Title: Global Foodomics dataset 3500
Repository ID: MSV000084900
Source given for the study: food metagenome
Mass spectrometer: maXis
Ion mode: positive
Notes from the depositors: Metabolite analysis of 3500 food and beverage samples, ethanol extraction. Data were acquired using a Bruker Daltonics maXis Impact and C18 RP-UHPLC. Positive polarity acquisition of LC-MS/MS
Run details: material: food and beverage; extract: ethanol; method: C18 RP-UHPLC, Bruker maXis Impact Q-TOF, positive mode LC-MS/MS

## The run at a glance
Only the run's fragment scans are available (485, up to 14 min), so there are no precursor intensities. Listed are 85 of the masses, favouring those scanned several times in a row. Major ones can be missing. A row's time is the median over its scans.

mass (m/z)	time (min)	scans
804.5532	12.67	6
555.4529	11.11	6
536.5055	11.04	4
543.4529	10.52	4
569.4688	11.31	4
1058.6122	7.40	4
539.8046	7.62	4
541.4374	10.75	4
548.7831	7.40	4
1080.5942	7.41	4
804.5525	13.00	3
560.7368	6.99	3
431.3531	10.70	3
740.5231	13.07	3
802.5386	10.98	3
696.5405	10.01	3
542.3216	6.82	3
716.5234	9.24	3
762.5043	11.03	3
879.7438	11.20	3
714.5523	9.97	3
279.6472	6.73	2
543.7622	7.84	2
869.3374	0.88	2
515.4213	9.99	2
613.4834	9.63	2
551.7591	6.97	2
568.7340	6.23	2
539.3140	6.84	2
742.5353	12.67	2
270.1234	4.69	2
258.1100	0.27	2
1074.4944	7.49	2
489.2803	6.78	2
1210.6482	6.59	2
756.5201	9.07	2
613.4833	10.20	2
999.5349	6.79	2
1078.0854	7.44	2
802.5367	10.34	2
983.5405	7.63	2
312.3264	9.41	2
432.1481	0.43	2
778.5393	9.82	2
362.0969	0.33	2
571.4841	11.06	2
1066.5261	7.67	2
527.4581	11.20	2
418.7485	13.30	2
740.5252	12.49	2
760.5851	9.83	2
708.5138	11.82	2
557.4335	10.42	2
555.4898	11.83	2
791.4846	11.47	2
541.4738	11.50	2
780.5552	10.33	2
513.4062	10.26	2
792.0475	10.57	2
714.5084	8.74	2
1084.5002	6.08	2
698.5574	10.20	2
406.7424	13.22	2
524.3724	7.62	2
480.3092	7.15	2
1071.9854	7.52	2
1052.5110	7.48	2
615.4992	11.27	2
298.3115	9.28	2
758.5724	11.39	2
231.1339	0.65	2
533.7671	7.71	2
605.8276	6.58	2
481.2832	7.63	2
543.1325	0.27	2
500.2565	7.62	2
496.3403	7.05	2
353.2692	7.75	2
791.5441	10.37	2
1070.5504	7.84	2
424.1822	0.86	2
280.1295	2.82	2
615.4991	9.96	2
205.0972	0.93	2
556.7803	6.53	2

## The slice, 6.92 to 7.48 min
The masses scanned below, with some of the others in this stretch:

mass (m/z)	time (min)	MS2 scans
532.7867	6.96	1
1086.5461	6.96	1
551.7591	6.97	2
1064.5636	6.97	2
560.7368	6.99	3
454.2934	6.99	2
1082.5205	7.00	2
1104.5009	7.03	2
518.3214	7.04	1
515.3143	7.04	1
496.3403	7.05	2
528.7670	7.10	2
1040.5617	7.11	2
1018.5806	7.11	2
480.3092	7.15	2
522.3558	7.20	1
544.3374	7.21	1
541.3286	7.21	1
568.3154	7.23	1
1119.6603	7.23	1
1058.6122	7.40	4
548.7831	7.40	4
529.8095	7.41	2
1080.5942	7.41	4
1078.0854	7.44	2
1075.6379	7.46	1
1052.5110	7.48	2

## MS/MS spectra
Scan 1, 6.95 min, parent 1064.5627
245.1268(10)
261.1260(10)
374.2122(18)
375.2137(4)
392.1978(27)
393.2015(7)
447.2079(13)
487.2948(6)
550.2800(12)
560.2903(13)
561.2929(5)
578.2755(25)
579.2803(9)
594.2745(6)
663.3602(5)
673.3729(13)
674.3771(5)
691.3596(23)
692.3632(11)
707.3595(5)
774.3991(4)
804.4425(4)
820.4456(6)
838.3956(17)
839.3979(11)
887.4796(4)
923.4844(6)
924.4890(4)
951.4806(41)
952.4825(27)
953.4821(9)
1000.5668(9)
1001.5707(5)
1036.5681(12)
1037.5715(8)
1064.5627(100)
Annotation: [M+H]+ of C57H77N9O9S; a weak lead is Cyclolinopeptide D, CCC(C)C1NC(=O)C(Cc2c[nH]c3ccccc23)NC(=O)C(Cc2ccccc2)NC(=O)C(Cc2ccccc2)NC(=O)C2CCCN2C(=O)C(C(C)CC)NC(=O)C(C(C)CC)NC(=O)C(CC[S+](C)[O-])NC1=O or something close to it. Estimated probability 0.52.
Candidates for C57H77N9O9S [M+H]+, with the chance of each:
  19% Cyclolinopeptide D, CCC(C)C1NC(=O)C(Cc2c[nH]c3ccccc23)NC(=O)C(Cc2ccccc2)NC(=O)C(Cc2ccccc2)NC(=O)C2CCCN2C(=O)C(C(C)CC)NC(=O)C(C(C)CC)NC(=O)C(CC[S+](C)[O-])NC1=O
  15% CCC(C)C1NC(=O)C(Cc2c[nH]c3ccccc23)NC(=O)C(Cc2ccccc2)NC(=O)C(Cc2ccccc2)NC(=O)C2CCCN2C(=O)C(CC(C)C)NC(=O)C(CC(C)C)NC(=O)C(CC[S+](C)[O-])NC1=O
  66% none of these
Peak formulas, by exact mass:
  1064.5627: precursor
  1036.5681: C56H78N9O8S+
  953.4821: C52H69N6O9S+
  952.4825: C55H66N7O6S+
  951.4806: C51H67N8O8S+
  924.4890: C55H66N5O8+
  923.4844: C50H67N8O7S+
  245.1268: C10H13N8+

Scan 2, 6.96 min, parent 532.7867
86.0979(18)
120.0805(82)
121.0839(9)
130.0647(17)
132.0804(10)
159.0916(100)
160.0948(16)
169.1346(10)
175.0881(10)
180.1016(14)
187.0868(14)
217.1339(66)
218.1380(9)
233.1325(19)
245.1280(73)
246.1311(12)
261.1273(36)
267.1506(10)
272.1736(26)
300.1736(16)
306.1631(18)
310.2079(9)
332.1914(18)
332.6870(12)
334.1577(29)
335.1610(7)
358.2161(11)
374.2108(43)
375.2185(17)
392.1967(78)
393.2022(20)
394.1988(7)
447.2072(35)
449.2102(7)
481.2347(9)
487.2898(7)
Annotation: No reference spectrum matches. No confident formula. By mass alone: 159.0916 C10H11N2+, 132.0804 C9H10N+, 120.0805 C8H10N+. Often a marker: 159.0916 (tryptophan immonium), 120.0805 (phenylalanine immonium); isomers are possible.

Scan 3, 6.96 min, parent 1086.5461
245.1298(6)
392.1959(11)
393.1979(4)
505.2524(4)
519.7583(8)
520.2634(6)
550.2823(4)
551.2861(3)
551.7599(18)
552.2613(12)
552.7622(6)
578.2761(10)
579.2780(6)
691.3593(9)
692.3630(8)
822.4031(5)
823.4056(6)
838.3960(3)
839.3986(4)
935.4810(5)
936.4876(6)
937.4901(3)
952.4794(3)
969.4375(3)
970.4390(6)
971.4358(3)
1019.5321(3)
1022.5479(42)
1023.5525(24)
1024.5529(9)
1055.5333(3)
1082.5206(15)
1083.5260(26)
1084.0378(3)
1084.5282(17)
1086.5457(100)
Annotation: Comes out with scan 1, and the two masses fit one molecule, C57H77N9O9S, as [M+H]+ there and [M+Na]+ here. The ion is then C57H77N9NaO9S+.

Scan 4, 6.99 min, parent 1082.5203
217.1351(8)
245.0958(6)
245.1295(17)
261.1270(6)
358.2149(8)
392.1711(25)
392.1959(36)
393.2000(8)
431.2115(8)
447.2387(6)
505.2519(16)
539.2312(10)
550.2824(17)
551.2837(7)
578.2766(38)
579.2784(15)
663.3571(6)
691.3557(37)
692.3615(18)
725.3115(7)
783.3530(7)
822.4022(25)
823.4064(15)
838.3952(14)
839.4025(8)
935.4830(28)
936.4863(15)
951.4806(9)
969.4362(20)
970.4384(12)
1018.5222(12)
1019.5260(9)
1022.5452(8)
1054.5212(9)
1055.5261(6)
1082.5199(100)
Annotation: Ion C56H76N9O9S2+, likely [M+H]+ of C56H75N9O9S2; structure open. Estimated probability 0.92.
Candidates for C56H75N9O9S2 [M+H]+, with the chance of each:
  15% CCC(C)C1NC(=O)C(Cc2c[nH]c3ccccc23)NC(=O)C(Cc2ccccc2)NC(=O)C(Cc2ccccc2)NC(=O)C2CCCN2C(=O)C(CC[S+](C)[O-])NC(=O)C(C(C)CC)NC(=O)C(CCSC)NC1=O (in silico)
  6% Cyclolinopeptide H, CCC(C)C1NC(=O)C(Cc2c[nH]c3ccccc23)NC(=O)C(Cc2ccccc2)NC(=O)C(Cc2ccccc2)NC(=O)C2CCCN2C(=O)C(CCSC)NC(=O)C(C(C)CC)NC(=O)C(CC[S+](C)[O-])NC1=O
  79% none of these
Peak formulas, by exact mass:
  1082.5199: precursor
  1022.5452: C56H76N7O9S+
  1018.5222: C55H72N9O8S+
  970.4384: C54H64N7O6S2+
  969.4362: C50H65N8O8S2+

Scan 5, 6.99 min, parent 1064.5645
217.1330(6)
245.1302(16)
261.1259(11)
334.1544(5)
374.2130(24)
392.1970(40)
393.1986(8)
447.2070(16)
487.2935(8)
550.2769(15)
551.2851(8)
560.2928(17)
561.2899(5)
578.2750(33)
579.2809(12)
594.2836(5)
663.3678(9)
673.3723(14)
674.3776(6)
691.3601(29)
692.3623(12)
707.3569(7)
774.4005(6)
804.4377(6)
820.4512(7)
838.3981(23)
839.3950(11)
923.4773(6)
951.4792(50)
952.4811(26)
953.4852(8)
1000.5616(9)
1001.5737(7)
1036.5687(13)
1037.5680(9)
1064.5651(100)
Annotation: [M+H]+ of C57H77N9O9S; a weak lead is Cyclolinopeptide D, CCC(C)C1NC(=O)C(Cc2c[nH]c3ccccc23)NC(=O)C(Cc2ccccc2)NC(=O)C(Cc2ccccc2)NC(=O)C2CCCN2C(=O)C(C(C)CC)NC(=O)C(C(C)CC)NC(=O)C(CC[S+](C)[O-])NC1=O or something close to it. Estimated probability 0.52.
Candidates for C57H77N9O9S [M+H]+, with the chance of each:
  19% Cyclolinopeptide D, CCC(C)C1NC(=O)C(Cc2c[nH]c3ccccc23)NC(=O)C(Cc2ccccc2)NC(=O)C(Cc2ccccc2)NC(=O)C2CCCN2C(=O)C(C(C)CC)NC(=O)C(C(C)CC)NC(=O)C(CC[S+](C)[O-])NC1=O
  15% CCC(C)C1NC(=O)C(Cc2c[nH]c3ccccc23)NC(=O)C(Cc2ccccc2)NC(=O)C(Cc2ccccc2)NC(=O)C2CCCN2C(=O)C(CC(C)C)NC(=O)C(CC(C)C)NC(=O)C(CC[S+](C)[O-])NC1=O
  66% none of these
Peak formulas, by exact mass:
  1064.5651: precursor
  1036.5687: C56H78N9O8S+
  1001.5737: C56H75N9O8+•
  952.4811: C55H66N7O6S+
  951.4792: C51H67N8O8S+
  217.1330: C13H17N2O+

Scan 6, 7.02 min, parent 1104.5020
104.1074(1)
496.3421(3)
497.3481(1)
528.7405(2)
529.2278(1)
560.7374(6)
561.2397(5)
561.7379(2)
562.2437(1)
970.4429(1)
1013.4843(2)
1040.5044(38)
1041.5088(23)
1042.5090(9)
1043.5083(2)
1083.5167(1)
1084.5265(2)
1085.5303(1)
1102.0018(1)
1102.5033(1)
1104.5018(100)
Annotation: Appears at about the same time as scan 4, and together they fit one molecule, C56H75N9O9S2, as [M+H]+ there and [M+Na]+ here. So this ion is probably C56H75N9NaO9S2+.

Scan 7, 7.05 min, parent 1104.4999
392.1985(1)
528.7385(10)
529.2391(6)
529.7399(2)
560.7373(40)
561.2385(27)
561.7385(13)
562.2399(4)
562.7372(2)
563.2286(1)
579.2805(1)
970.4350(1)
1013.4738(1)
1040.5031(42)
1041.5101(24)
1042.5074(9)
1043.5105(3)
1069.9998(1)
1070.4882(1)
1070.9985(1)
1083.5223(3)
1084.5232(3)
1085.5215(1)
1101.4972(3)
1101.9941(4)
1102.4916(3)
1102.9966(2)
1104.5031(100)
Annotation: Appears at about the same time as scan 4, and the two masses fit one molecule, C56H75N9O9S2, as [M+H]+ there and [M+Na]+ here. That would make the ion C56H75N9NaO9S2+.

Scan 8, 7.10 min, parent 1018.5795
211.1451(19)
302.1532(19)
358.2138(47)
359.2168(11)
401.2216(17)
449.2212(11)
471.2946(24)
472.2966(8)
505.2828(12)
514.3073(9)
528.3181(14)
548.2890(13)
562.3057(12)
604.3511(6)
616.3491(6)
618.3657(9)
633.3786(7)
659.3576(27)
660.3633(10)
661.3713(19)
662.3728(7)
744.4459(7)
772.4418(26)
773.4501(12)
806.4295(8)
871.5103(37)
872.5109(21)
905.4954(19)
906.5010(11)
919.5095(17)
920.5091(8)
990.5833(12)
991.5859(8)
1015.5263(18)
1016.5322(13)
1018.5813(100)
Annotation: [M+H]+ of C53H79N9O9S; a weak lead is CCC(C)C1NC(=O)C(Cc2ccccc2)NC(=O)C(CC(C)C)NC(=O)C2CCCN2C(=O)C(Cc2ccccc2)NC(=O)C(C(C)C)NC(=O)C(CC(C)C)NC(=O)C(CCSC)NC(=O)CNC1=O or something close to it. Estimated probability 0.52. Likely class: Carboxylic acids and derivatives.
Candidates for C53H79N9O9S [M+H]+, with the chance of each:
  17% CCC(C)C1NC(=O)C(Cc2ccccc2)NC(=O)C(CC(C)C)NC(=O)C2CCCN2C(=O)C(Cc2ccccc2)NC(=O)C(C(C)C)NC(=O)C(CC(C)C)NC(=O)C(CCSC)NC(=O)CNC1=O
  83% none of these
Peak formulas, by exact mass:
  1018.5813: precursor
  990.5833: C52H80N9O8S+
  919.5095: C48H71N8O8S+
  905.4954: C47H69N8O8S+

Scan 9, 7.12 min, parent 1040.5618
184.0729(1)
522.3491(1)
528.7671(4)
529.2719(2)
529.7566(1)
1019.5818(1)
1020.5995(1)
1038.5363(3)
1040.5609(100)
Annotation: Appears at about the same time as scan 8, and the two masses fit one molecule, C53H79N9O9S, as [M+H]+ there and [M+Na]+ here. So this ion is probably C53H79N9NaO9S+.

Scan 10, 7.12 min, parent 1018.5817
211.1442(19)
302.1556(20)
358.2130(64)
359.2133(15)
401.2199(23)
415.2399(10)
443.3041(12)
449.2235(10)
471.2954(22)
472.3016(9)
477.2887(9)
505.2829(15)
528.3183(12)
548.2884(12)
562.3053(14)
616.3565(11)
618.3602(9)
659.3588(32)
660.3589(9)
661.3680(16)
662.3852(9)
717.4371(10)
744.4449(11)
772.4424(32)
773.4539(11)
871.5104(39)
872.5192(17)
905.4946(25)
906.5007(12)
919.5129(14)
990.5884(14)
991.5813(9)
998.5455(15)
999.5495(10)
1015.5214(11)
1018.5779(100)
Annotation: [M+H]+ of C53H79N9O9S; a weak lead is CCC(C)C1NC(=O)C(Cc2ccccc2)NC(=O)C(CC(C)C)NC(=O)C2CCCN2C(=O)C(Cc2ccccc2)NC(=O)C(C(C)C)NC(=O)C(CC(C)C)NC(=O)C(CCSC)NC(=O)CNC1=O or something close to it. Estimated probability 0.52.
Candidates for C53H79N9O9S [M+H]+, with the chance of each:
  17% CCC(C)C1NC(=O)C(Cc2ccccc2)NC(=O)C(CC(C)C)NC(=O)C2CCCN2C(=O)C(Cc2ccccc2)NC(=O)C(C(C)C)NC(=O)C(CC(C)C)NC(=O)C(CCSC)NC(=O)CNC1=O
  83% none of these
Peak formulas, by exact mass:
  1018.5779: precursor
  990.5884: C52H80N9O8S+
  919.5129: C48H71N8O8S+
  905.4946: C47H69N8O8S+
  302.1556: C9H24N3O8+

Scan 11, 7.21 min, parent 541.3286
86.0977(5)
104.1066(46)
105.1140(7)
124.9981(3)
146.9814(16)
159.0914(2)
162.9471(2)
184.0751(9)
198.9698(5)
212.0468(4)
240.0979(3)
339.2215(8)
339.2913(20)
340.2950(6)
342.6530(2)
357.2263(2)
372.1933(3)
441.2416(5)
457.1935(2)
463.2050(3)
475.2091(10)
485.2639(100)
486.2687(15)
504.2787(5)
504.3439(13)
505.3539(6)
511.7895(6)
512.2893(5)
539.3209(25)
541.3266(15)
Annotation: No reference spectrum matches. No confident formula. By mass alone: 105.1140 C3H13N4+, 104.1066 C5H14NO+. Often a marker: 104.1066 (choline); isomers are possible.

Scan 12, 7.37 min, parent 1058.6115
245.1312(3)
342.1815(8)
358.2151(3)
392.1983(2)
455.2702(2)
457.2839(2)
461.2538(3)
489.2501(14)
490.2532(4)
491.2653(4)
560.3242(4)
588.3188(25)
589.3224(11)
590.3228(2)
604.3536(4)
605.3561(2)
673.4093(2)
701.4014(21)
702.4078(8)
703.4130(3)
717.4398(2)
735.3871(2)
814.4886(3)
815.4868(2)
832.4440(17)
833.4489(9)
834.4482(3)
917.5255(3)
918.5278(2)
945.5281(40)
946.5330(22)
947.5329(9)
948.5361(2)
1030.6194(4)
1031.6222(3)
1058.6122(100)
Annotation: Ion C56H84N9O9S+, likely [M+H]+ of C56H83N9O9S; structure open. Estimated probability 0.91.
Candidates for C56H83N9O9S [M+H]+, with the chance of each:
  47% Cyclolinopeptide B, CCC(C)C1NC(=O)C(C(C)C)NC(=O)C(Cc2ccccc2)NC(=O)C(Cc2ccccc2)NC(=O)C2CCCN2C(=O)C2CCCN2C(=O)C(C(C)CC)NC(=O)C(CC(C)C)NC(=O)C(CCSC)NC1=O
  13% CCC(C)C1NC(=O)C(CCSC)NC(=O)C(C(C)CC)NC(=O)C(C(C)C)NC(=O)C(Cc2ccccc2)NC(=O)C(Cc2ccccc2)NC(=O)C2CCCN2C(=O)C2CCCN2C(=O)C(C(C)CC)NC1=O
  40% none of these
Peak formulas, by exact mass:
  1058.6122: precursor
  1030.6194: C55H84N9O8S+
  946.5330: C50H74N8O8S+•
  945.5281: C50H73N8O8S+
  833.4489: C49H61N4O8+

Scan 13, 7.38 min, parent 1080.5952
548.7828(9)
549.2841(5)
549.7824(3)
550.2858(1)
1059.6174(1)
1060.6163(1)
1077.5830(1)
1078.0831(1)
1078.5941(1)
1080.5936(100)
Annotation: Appears at about the same time as scan 12, and together they fit one molecule, C56H83N9O9S, as [M+H]+ there and [M+Na]+ here. The ion is then C56H83N9NaO9S+.

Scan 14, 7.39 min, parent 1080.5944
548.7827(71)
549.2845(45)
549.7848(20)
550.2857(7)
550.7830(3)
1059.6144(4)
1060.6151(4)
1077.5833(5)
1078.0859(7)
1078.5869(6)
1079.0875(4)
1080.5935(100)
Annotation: Comes out with scan 12, and the two masses fit one molecule, C56H83N9O9S, as [M+H]+ there and [M+Na]+ here. So this ion is probably C56H83N9NaO9S+.

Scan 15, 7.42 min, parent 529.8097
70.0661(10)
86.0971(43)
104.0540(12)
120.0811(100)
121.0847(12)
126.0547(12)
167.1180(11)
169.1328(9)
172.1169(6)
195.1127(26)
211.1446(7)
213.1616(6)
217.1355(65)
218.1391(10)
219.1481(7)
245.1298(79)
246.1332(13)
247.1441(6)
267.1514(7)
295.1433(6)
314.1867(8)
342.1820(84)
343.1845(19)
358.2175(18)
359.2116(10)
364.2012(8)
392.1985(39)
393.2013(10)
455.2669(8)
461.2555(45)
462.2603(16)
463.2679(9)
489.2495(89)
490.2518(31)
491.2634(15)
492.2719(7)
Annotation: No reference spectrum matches. No confident formula. By mass alone: 167.1180 C9H15N2O+, 120.0811 C8H10N+, 86.0971 C5H12N+. Often a marker: 120.0811 (phenylalanine immonium), 86.0971 (leucine or isoleucine immonium); isomers are possible.

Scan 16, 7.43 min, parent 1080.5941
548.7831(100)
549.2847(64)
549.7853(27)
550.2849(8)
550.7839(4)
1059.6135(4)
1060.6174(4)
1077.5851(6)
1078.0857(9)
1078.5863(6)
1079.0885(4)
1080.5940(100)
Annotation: Comes out with scan 12, and together they fit one molecule, C56H83N9O9S, as [M+H]+ there and [M+Na]+ here. That would make the ion C56H83N9NaO9S+.

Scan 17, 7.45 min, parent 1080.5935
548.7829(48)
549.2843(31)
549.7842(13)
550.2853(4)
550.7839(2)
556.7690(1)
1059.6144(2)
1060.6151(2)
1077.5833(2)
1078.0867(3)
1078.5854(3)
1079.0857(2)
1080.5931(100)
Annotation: Elutes with scan 12, and together they fit one molecule, C56H83N9O9S, as [M+H]+ there and [M+Na]+ here. That would make the ion C56H83N9NaO9S+.

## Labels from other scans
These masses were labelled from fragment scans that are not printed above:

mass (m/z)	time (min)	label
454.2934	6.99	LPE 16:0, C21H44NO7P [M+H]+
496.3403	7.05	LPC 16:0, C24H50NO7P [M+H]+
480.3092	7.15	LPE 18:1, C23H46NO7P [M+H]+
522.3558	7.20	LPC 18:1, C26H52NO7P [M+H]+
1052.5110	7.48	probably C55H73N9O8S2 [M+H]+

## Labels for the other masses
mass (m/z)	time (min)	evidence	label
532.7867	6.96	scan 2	unknown
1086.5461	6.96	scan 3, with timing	probably [M+Na]+ of the molecule that gives 1064.5636 (tentatively Cyclolinopeptide D or an isomer)
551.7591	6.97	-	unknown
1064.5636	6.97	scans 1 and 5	tentatively Cyclolinopeptide D or an isomer, C57H77N9O9S [M+H]+
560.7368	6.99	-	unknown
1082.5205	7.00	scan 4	probably C56H75N9O9S2 [M+H]+
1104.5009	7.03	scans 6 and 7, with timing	probably [M+Na]+ of the molecule that gives 1082.5205 (C56H75N9O9S2)
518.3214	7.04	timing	probably [M+Na]+ of the molecule that gives 496.3403 (LPC 16:0)
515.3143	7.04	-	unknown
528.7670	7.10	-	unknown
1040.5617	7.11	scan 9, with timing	probably [M+Na]+ of the molecule that gives 1018.5806 (C53H79N9O9S)
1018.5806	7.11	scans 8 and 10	tentatively CCC(C)C1NC(=O)C(Cc2ccccc2)NC(=O)C(CC(C)C)NC(=O)C2CCCN2C(=O)C(Cc2ccccc2)NC(=O)C(C(C)C)NC(=O)C(CC(C)C)NC(=O)C(CCSC)NC(=O)CNC1=O or an isomer, C53H79N9O9S [M+H]+
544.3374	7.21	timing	probably [M+Na]+ of the molecule that gives 522.3558 (LPC 18:1)
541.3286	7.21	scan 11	unknown
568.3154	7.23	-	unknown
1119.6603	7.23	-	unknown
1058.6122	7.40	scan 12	probably C56H83N9O9S [M+H]+
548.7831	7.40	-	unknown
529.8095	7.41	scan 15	unknown
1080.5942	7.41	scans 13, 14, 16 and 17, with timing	probably [M+Na]+ of the molecule that gives 1058.6122 (C56H83N9O9S)
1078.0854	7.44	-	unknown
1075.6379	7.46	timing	probably [M+NH4]+ of the molecule that gives 1058.6122 (C56H83N9O9S)

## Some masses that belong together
- At 6.97 min, 2 masses probably come from one molecule, tentatively Cyclolinopeptide D or an isomer (C57H77N9O9S): 1064.5636 [M+H]+ and 1086.5461 [M+Na]+.
- At 7.00 min, 2 masses probably come from one molecule, C56H75N9O9S2: 1082.5205 [M+H]+ and 1104.5009 [M+Na]+.
- At 7.05 min, 2 masses probably come from one molecule, LPC 16:0 (C24H50NO7P): 496.3403 [M+H]+ and 518.3214 [M+Na]+.
- At 7.11 min, 2 masses probably come from one molecule, tentatively CCC(C)C1NC(=O)C(Cc2ccccc2)NC(=O)C(CC(C)C)NC(=O)C2CCCN2C(=O)C(Cc2ccccc2)NC(=O)C(C(C)C)NC(=O)C(CC(C)C)NC(=O)C(CCSC)NC(=O)CNC1=O or an isomer (C53H79N9O9S): 1018.5806 [M+H]+ and 1040.5617 [M+Na]+.
- At 7.20 min, 2 masses probably come from one molecule, LPC 18:1 (C26H52NO7P): 522.3558 [M+H]+ and 544.3374 [M+Na]+.
- At 7.40 min, 3 masses probably come from one molecule, C56H83N9O9S: 1058.6122 [M+H]+, 1080.5942 [M+Na]+ and 1075.6379 [M+NH4]+.